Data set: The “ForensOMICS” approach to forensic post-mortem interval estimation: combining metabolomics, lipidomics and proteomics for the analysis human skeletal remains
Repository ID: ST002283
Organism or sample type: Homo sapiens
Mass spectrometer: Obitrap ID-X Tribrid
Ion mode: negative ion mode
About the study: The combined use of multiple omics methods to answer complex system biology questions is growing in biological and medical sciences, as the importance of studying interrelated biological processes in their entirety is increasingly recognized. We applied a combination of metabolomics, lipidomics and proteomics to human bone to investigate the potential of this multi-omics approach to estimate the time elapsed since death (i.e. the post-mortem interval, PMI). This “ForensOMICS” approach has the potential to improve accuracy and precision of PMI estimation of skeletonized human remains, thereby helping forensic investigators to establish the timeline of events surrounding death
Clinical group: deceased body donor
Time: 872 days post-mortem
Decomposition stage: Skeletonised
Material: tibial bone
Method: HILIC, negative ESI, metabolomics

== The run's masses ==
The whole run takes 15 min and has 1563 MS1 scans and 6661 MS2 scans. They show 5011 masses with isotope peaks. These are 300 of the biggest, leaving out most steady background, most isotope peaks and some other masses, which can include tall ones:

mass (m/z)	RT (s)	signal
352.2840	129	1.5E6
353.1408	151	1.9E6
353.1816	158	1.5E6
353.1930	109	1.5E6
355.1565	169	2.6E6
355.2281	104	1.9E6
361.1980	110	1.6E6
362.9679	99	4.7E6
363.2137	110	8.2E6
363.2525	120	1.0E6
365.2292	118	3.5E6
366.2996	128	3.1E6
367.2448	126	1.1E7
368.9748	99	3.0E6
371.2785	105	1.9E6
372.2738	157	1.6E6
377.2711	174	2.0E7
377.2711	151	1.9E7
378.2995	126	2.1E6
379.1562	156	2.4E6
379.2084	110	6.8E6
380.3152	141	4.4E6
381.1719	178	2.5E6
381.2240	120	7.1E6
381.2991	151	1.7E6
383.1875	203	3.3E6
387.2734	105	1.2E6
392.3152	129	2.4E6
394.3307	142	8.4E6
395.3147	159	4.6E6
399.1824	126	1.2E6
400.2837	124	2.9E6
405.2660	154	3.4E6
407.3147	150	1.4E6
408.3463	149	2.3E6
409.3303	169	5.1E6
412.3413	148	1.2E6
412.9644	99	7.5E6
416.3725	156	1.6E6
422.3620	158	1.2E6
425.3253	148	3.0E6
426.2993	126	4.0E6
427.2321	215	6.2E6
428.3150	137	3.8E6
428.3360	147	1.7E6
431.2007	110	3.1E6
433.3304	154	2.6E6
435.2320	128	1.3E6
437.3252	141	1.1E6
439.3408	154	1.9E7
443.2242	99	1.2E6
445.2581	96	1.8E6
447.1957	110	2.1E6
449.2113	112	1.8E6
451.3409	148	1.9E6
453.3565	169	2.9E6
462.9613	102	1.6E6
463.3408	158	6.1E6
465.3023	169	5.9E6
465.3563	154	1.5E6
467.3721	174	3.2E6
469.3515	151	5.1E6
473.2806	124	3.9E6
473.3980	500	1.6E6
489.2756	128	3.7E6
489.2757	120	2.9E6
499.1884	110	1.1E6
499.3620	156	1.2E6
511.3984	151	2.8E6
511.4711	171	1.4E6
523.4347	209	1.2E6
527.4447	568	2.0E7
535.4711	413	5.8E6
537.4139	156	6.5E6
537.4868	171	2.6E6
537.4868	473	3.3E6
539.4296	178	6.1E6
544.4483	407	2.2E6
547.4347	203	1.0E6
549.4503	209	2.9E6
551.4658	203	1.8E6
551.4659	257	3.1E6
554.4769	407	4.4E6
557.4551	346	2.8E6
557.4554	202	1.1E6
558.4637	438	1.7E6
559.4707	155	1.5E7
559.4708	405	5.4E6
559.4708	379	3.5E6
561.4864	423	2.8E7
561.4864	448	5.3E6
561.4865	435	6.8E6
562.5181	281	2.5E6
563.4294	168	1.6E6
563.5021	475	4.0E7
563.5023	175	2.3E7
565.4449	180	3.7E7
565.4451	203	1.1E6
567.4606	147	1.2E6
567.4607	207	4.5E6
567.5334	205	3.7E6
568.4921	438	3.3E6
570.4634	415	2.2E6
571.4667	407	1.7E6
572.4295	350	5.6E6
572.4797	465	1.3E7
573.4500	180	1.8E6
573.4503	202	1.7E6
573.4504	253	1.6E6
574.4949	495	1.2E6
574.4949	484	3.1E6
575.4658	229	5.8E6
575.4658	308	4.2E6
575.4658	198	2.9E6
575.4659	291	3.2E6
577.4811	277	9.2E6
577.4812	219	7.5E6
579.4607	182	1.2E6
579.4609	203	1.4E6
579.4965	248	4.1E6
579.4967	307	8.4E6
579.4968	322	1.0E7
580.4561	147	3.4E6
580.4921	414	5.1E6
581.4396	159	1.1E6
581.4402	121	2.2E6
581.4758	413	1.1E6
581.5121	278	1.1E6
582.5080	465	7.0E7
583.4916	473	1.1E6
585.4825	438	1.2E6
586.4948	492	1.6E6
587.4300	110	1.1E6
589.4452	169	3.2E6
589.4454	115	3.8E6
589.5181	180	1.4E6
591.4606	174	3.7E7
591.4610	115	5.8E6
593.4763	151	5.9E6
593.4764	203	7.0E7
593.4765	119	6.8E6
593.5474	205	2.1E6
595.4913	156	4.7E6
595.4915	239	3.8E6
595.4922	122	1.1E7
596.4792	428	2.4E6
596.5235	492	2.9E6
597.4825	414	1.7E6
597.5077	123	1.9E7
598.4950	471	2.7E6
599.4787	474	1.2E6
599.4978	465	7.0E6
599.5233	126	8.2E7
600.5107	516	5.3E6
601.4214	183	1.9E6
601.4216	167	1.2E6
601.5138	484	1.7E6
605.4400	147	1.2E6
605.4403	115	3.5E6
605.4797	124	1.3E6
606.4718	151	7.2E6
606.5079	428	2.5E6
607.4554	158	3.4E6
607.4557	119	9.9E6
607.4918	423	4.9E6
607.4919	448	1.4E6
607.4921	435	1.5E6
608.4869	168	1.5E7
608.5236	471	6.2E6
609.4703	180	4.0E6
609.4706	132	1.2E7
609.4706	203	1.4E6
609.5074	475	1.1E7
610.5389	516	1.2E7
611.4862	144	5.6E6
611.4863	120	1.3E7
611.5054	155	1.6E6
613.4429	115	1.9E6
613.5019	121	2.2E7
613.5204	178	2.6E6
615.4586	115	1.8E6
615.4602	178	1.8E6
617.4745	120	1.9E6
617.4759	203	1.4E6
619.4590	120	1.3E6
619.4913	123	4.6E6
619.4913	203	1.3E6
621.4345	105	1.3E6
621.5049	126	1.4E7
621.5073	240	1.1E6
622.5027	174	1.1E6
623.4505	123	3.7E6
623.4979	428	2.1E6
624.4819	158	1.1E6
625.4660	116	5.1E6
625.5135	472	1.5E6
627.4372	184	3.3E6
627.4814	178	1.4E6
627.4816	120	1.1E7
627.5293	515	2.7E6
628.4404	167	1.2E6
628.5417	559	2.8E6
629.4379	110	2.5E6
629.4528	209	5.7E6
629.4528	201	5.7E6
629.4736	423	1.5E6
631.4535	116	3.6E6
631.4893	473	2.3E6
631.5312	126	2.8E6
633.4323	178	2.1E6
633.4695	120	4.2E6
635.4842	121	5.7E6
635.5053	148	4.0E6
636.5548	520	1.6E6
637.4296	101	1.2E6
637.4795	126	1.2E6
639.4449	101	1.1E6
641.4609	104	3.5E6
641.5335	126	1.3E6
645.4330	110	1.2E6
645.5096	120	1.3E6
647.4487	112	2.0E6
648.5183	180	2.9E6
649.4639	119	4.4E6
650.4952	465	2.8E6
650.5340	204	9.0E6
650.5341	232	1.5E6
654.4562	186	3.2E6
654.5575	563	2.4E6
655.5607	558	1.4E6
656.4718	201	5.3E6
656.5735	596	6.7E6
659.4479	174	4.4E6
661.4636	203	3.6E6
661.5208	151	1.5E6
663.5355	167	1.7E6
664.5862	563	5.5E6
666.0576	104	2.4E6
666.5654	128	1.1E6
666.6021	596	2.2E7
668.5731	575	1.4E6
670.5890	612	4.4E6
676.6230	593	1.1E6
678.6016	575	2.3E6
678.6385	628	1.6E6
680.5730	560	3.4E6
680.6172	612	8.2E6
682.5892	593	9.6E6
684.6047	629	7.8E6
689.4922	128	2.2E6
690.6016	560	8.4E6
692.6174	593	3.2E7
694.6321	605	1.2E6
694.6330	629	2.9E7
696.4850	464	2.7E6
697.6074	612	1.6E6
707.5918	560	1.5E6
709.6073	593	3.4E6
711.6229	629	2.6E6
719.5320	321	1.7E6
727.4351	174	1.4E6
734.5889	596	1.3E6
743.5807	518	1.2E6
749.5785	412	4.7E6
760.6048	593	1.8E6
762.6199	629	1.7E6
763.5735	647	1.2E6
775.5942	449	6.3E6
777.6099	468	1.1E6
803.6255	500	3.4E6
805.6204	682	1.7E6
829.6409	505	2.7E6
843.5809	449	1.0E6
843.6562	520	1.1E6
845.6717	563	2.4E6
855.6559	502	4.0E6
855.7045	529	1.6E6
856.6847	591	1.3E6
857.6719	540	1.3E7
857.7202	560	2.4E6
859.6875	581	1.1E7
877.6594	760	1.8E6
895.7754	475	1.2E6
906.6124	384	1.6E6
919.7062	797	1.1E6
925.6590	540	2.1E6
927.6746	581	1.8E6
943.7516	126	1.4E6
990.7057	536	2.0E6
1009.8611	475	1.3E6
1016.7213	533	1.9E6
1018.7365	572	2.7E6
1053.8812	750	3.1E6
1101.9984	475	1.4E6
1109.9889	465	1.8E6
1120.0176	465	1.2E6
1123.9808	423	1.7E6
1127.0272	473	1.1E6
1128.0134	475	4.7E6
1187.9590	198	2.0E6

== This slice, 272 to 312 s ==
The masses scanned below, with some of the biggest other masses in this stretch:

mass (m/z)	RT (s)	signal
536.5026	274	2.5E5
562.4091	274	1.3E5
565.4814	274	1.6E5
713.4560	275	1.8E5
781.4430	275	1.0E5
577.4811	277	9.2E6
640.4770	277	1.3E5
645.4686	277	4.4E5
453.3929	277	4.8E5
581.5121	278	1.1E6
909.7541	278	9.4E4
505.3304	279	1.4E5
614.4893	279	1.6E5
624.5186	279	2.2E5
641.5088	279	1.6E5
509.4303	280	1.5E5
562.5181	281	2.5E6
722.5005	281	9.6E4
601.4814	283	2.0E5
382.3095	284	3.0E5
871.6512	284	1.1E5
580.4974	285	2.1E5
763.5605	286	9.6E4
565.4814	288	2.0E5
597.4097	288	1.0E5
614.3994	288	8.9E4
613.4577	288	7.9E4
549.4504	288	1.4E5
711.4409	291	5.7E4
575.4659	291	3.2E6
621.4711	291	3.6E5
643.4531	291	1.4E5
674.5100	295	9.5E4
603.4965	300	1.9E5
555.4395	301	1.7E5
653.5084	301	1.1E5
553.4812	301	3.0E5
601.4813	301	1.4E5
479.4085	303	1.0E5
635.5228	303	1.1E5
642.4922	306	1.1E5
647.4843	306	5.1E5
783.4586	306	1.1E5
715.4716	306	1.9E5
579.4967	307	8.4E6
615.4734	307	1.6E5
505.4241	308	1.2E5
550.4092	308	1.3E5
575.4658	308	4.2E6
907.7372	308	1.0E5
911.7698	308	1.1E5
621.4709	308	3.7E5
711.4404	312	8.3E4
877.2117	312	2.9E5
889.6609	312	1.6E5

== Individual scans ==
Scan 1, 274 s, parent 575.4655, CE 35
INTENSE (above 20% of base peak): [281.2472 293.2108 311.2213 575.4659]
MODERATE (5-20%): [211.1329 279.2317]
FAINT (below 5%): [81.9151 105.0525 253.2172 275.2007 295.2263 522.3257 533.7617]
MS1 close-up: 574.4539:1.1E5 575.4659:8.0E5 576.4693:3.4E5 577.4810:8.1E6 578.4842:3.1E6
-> Ion formula probably C36H63O5-.
Fragment ions: m/z 575.4659 C36H63O5- precursor | m/z 311.2213 C18H31O4- | m/z 295.2263 C18H31O3- | m/z 293.2108 C18H29O3- | m/z 281.2472 C18H33O2- | m/z 279.2317 C18H31O2- | m/z 211.1329 C12H19O3-

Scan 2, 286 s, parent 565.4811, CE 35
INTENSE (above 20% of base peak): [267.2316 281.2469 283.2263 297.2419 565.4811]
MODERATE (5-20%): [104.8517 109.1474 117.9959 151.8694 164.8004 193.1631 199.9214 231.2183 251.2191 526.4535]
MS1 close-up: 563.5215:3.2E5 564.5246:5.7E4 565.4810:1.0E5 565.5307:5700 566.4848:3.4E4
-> The ion is C35H65O5-.
Fragment ions: m/z 565.4811 C35H65O5- precursor | m/z 297.2419 C18H33O3- | m/z 283.2263 C17H31O3- | m/z 281.2469 C18H33O2- | m/z 267.2316 C17H31O2-

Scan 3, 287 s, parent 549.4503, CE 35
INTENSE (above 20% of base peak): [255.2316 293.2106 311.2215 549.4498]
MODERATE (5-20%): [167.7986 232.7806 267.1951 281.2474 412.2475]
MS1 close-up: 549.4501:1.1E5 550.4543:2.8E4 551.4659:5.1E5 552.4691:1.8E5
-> The ion is C34H61O5-.
Fragment ions: m/z 549.4498 C34H61O5- precursor | m/z 311.2215 C18H31O4- | m/z 293.2106 C18H29O3- | m/z 281.2474 C18H33O2- | m/z 267.1951 C16H27O3- | m/z 255.2316 C16H31O2-

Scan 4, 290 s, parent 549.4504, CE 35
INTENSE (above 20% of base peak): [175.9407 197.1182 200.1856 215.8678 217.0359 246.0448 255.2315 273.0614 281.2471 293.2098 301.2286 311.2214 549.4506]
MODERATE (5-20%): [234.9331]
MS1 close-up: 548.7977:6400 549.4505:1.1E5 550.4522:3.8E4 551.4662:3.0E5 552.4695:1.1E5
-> Ion formula probably C34H61O5-.
Fragment ions: m/z 549.4506 C34H61O5- precursor | m/z 311.2214 C18H31O4- | m/z 293.2098 C18H29O3- | m/z 281.2471 C18H33O2- | m/z 255.2315 C16H31O2- | m/z 197.1182 C11H17O3-

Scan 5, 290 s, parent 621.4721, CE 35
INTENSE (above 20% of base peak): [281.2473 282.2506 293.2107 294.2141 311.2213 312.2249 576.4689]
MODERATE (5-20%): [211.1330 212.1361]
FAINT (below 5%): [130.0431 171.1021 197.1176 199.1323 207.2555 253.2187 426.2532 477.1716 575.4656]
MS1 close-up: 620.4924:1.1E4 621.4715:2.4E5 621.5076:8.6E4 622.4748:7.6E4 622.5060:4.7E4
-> The ion is C37H65O7-. Another ion of the same compound would help confirm this.
Fragment ions: m/z 575.4656 C36H63O5- (loss of CH2O2) | m/z 311.2213 C18H31O4- | m/z 293.2107 C18H29O3- | m/z 281.2473 C18H33O2- | m/z 211.1330 C12H19O3-

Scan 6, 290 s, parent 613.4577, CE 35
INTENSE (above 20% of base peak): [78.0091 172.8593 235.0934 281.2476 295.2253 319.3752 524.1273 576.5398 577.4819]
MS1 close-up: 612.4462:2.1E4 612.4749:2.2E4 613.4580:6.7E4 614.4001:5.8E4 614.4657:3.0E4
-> Likely formula C36H66O5 ([M+Cl]-, ion C36H66ClO5-). Another ion of the same compound would help confirm this.
Fragment ions: m/z 577.4819 C36H65O5- (loss of HCl) | m/z 295.2253 C18H31O3- | m/z 281.2476 C18H33O2-

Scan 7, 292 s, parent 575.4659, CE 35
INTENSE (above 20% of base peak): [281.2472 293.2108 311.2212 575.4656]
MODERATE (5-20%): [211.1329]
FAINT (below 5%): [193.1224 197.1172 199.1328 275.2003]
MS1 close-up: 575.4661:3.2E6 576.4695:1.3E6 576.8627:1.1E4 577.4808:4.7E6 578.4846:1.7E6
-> Ion formula probably C36H63O5-. Likely class: Fatty Acyls.
Fragment ions: m/z 575.4656 C36H63O5- precursor | m/z 311.2212 C18H31O4- | m/z 293.2108 C18H29O3- | m/z 281.2472 C18H33O2- | m/z 211.1329 C12H19O3- | m/z 197.1172 C11H17O3-

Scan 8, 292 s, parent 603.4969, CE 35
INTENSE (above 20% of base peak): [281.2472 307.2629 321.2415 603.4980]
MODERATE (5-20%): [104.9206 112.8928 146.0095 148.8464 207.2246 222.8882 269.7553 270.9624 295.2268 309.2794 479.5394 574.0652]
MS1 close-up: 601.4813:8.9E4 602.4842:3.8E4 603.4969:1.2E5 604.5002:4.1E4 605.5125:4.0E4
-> Ion formula probably C36H68NaO5-. Another ion of the same compound would help confirm this.
Fragment ions: m/z 603.4980 C36H68NaO5- precursor | m/z 309.2794 C20H37O2-

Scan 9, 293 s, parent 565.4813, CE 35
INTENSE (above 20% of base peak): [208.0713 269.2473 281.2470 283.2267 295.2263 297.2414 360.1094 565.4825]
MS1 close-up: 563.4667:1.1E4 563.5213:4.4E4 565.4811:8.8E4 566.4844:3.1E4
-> Likely formula C35H66O5 ([M-H]-, ion C35H65O5-).
Structure candidates for C35H66O5 [M-H]-, most likely first: 17,19-dihydroxypentatriacontane-16,18,20-trione, CCCCCCCCCCCCCCCC(=O)C(O)C(=O)C(O)C(=O)CCCCCCCCCCCCCCC 0.17 | 2-hexadecanoyl-2,3-dihydroxy-4-oxononadecanal, CCCCCCCCCCCCCCCC(=O)C(O)C(O)(C=O)C(=O)CCCCCCCCCCCCCCC 0.08 | something else 0.75
Fragment ions: m/z 565.4825 C35H65O5- precursor | m/z 297.2414 C18H33O3- | m/z 295.2263 C18H31O3- | m/z 283.2267 C17H31O3- | m/z 281.2470 C18H33O2- | m/z 269.2473 C17H33O2-

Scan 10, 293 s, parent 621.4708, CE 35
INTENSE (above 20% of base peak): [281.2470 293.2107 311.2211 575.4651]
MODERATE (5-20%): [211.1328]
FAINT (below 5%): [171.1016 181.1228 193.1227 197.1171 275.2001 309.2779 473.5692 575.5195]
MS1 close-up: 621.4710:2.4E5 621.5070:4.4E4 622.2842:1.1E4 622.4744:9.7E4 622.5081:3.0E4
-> Ion formula probably C37H65O7-.
Fragment ions: m/z 575.4651 C36H63O5- (loss of CH2O2) | m/z 311.2211 C18H31O4- | m/z 293.2107 C18H29O3- | m/z 281.2470 C18H33O2- | m/z 211.1328 C12H19O3- | m/z 197.1171 C11H17O3-

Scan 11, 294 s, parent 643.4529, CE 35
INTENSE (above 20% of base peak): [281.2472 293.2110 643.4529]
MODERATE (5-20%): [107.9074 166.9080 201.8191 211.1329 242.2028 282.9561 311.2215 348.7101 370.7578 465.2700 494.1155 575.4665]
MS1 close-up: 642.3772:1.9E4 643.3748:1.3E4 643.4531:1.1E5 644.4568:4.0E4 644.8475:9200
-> Ion formula probably C37H64NaO7-. Another ion of the same compound would help confirm this.
Fragment ions: m/z 643.4529 C37H64NaO7- precursor | m/z 211.1329 C12H19O3-

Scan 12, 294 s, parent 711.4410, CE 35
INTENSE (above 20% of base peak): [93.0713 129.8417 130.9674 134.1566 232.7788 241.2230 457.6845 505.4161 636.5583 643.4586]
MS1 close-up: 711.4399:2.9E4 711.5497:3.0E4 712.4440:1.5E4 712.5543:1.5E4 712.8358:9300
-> Ion formula probably C35H68O12P-. Some main peaks are unassigned, so the spectrum may be mixed. The spectrum may be mixed.

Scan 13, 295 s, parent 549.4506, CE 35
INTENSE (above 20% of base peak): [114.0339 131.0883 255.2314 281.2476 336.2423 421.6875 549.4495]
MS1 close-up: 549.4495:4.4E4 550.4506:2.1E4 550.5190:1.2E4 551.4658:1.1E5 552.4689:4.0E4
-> The ion is C34H61O5-. This scan alone may not settle the call. Some main peaks are unassigned, so the spectrum may be mixed.

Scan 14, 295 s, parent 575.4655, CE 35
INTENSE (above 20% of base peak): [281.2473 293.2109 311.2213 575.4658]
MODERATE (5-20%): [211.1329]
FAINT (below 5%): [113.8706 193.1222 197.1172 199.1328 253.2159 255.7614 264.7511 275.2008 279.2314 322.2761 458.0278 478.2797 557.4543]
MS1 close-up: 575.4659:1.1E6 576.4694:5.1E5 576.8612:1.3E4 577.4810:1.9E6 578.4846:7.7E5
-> Ion formula probably C36H63O5-.
Fragment ions: m/z 575.4658 C36H63O5- precursor | m/z 311.2213 C18H31O4- | m/z 293.2109 C18H29O3- | m/z 281.2473 C18H33O2- | m/z 211.1329 C12H19O3- | m/z 197.1172 C11H17O3-

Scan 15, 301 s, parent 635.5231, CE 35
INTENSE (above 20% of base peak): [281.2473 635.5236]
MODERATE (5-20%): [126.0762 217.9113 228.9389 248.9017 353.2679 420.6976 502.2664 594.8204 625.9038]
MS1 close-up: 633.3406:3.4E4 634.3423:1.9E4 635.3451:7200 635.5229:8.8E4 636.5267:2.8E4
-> Ion formula probably C39H71O6-.
Fragment ions: m/z 635.5236 C39H71O6- precursor | m/z 353.2679 C21H37O4- | m/z 281.2473 C18H33O2-

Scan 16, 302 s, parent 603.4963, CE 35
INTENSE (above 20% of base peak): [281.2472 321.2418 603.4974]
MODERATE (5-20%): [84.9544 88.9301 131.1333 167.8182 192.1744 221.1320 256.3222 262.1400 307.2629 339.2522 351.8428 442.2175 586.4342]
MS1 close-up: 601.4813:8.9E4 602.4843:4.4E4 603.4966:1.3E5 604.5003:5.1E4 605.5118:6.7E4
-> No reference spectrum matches. Ranked ion formulas (unconfirmed): C38H67O5- 0.60. If right, neutral C38H68O5, [M-H]-. If C38H67O5-: assigned ions: 339.2522 C20H35O4-, 321.2418 C20H33O3-, 307.2629 C20H35O2-, 281.2472 C18H33O2-, 221.1320 C17H17-.

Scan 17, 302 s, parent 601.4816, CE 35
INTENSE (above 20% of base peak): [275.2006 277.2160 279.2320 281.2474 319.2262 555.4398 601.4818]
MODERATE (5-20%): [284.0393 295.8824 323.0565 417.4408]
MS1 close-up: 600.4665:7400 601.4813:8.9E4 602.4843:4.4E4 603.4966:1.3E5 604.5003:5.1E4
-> The ion is C38H65O5-. This scan alone may not settle the call.
Fragment ions: m/z 601.4818 C38H65O5- precursor | m/z 555.4398 C36H59O4- (loss of C2H6O) | m/z 319.2262 C20H31O3- | m/z 281.2474 C18H33O2- | m/z 279.2320 C18H31O2- | m/z 277.2160 C18H29O2- | m/z 275.2006 C18H27O2-

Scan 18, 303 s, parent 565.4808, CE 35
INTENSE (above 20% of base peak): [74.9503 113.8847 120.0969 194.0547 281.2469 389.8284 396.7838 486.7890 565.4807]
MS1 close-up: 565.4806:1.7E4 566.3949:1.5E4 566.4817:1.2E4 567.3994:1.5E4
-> Ion formula probably C35H65O5-. This scan alone may not settle the call. Some main peaks are unassigned, so the spectrum may be mixed.

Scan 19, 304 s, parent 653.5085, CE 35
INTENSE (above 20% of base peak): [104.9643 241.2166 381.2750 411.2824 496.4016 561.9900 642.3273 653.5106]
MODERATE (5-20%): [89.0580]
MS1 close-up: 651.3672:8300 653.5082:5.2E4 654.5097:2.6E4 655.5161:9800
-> Ion formula probably C37H69N2O7-.
Structure candidates for C37H70N2O7 [M-H]-, most likely first: CC(C)CCCCCCCCCCCC(=O)OC(CCCCCCCCCCCC(C)C)CC(=O)NCC(=O)NC(CO)C(=O)O 0.40 | NAGlySer 15:0/17:0, CCCCCCCCCCCCCCC(=O)OC(CCCCCCCC)CCCCCCCC(=O)NCC(=O)NC(CO)C(=O)O 0.14 | CCCC(C)CCCCCCCCCC(CC(=O)NCC(=O)NC(CO)C(=O)O)OC(=O)CCCCCCCCCCCC(C)C 0.06 | something else 0.40
Fragment ions: m/z 653.5106 C37H69N2O7- precursor | m/z 496.4016 C29H54NO5- | m/z 411.2824 C22H39N2O5- | m/z 381.2750 C21H37N2O4- | m/z 241.2166 C15H29O2-

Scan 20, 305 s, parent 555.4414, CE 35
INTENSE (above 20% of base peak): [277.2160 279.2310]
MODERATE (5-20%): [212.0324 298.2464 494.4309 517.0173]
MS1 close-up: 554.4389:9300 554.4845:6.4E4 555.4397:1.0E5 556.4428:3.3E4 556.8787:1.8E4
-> Appears at about the same time as scan 17, which has this ion among its fragments, so it may be a piece broken off in the ion source. Without that clue: Ion formula probably C36H59O4-. Likely class: Fatty Acyls.
Fragment ions: m/z 279.2310 C18H31O2- | m/z 277.2160 C18H29O2-

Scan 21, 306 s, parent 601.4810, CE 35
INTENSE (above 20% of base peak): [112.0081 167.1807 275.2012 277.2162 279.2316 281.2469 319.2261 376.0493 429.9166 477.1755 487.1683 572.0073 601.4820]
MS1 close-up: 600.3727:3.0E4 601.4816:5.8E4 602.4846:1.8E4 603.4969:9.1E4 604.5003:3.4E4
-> Likely formula C38H66O5 ([M-H]-, ion C38H65O5-). This scan alone may not settle the call.
Fragment ions: m/z 601.4820 C38H65O5- precursor | m/z 319.2261 C20H31O3- | m/z 281.2469 C18H33O2- | m/z 279.2316 C18H31O2- | m/z 277.2162 C18H29O2- | m/z 275.2012 C18H27O2- | m/z 167.1807 C12H23-

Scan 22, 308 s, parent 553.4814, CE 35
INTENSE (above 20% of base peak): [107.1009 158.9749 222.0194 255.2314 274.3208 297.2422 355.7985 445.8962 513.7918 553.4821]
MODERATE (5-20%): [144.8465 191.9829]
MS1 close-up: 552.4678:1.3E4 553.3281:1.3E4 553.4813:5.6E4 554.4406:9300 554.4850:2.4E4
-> Ion formula probably C34H65O5-.

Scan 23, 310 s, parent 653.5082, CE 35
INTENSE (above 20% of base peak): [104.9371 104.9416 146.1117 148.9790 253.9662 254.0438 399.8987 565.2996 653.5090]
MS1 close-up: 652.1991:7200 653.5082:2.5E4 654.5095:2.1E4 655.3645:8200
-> Reads as inorganic or metal-containing ion.

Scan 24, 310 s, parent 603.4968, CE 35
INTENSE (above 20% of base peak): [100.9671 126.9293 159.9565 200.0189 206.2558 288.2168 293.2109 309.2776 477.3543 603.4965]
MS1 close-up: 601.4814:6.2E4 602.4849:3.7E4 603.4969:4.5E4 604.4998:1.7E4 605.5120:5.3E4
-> The ion is C38H67O5-. This scan alone may not settle the call.

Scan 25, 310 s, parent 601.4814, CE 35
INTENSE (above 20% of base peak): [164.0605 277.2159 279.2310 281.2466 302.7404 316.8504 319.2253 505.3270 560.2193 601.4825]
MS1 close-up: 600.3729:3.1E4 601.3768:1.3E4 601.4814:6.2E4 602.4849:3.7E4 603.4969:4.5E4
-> Likely formula C38H66O5 ([M-H]-, ion C38H65O5-).
Fragment ions: m/z 601.4825 C38H65O5- precursor | m/z 319.2253 C20H31O3- | m/z 281.2466 C18H33O2- | m/z 279.2310 C18H31O2- | m/z 277.2159 C18H29O2-

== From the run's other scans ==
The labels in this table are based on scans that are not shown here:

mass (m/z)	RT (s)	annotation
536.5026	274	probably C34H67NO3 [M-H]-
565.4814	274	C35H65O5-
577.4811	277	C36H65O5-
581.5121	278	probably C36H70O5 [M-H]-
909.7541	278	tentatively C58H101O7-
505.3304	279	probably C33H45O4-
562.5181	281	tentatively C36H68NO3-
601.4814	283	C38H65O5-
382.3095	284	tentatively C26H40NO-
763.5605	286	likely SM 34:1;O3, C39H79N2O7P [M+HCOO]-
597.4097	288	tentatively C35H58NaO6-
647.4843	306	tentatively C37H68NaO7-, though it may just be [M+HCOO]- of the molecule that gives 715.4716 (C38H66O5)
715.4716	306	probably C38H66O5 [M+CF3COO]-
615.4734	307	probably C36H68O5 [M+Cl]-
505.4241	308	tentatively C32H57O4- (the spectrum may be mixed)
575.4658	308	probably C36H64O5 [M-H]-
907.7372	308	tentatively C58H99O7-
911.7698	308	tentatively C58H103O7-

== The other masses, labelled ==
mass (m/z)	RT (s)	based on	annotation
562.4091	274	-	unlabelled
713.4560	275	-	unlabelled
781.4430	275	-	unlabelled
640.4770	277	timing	probably [M+NO3]- of the molecule that gives 577.4811 (C36H66O5)
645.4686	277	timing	probably [M-H+HCOONa]- of the molecule that gives 577.4811 (C36H66O5)
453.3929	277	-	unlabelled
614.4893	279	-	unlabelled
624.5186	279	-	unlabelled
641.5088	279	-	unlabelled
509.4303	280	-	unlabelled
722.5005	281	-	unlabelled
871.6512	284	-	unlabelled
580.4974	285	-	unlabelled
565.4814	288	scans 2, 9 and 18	probably C35H66O5 [M-H]-
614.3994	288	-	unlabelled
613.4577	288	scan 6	probably C36H66O5 [M+Cl]-
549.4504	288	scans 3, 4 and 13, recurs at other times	C34H61O5- (perhaps background, or a peak's tail)
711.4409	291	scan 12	tentatively C35H68O12P- (the spectrum may be mixed)
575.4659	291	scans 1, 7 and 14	tentatively C36H63O5-
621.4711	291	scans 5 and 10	probably C37H65O7-
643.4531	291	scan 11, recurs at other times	tentatively C37H64NaO7- (perhaps background, or a peak's tail)
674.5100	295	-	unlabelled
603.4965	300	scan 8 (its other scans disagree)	tentatively C36H68NaO5-
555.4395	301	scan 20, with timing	C36H59O4-, probably an in-source fragment of the molecule that gives 601.4813 (C38H66O5)
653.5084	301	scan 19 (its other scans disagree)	tentatively C37H69N2O7-
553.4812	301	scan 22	tentatively C34H65O5-
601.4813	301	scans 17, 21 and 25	probably C38H66O5 [M-H]-
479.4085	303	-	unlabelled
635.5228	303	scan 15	tentatively C39H71O6-
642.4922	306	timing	probably [M+NO3]- of the molecule that gives 615.4734 (C36H68O5)
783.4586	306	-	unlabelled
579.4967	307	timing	probably [M-H]- of the molecule that gives 615.4734 (C36H68O5)
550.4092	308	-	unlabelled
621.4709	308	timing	probably [M+HCOO]- of the molecule that gives 575.4658 (C36H64O5)
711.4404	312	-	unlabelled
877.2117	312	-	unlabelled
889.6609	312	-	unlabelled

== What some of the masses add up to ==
- At 277 s, 3 masses probably come from one molecule, C36H66O5: 577.4811 [M-H]-, 640.4770 [M+NO3]- and 645.4686 [M-H+HCOONa]-.
- At 301 s, 2 masses probably come from one molecule, C38H66O5: 601.4813 [M-H]- and 555.4395 fragment.
- At 307 s, 3 masses probably come from one molecule, C36H68O5: 615.4734 [M+Cl]-, 579.4967 [M-H]- and 642.4922 [M+NO3]-.
- At 308 s, 2 masses probably come from one molecule, C36H64O5: 575.4658 [M-H]- and 621.4709 [M+HCOO]-.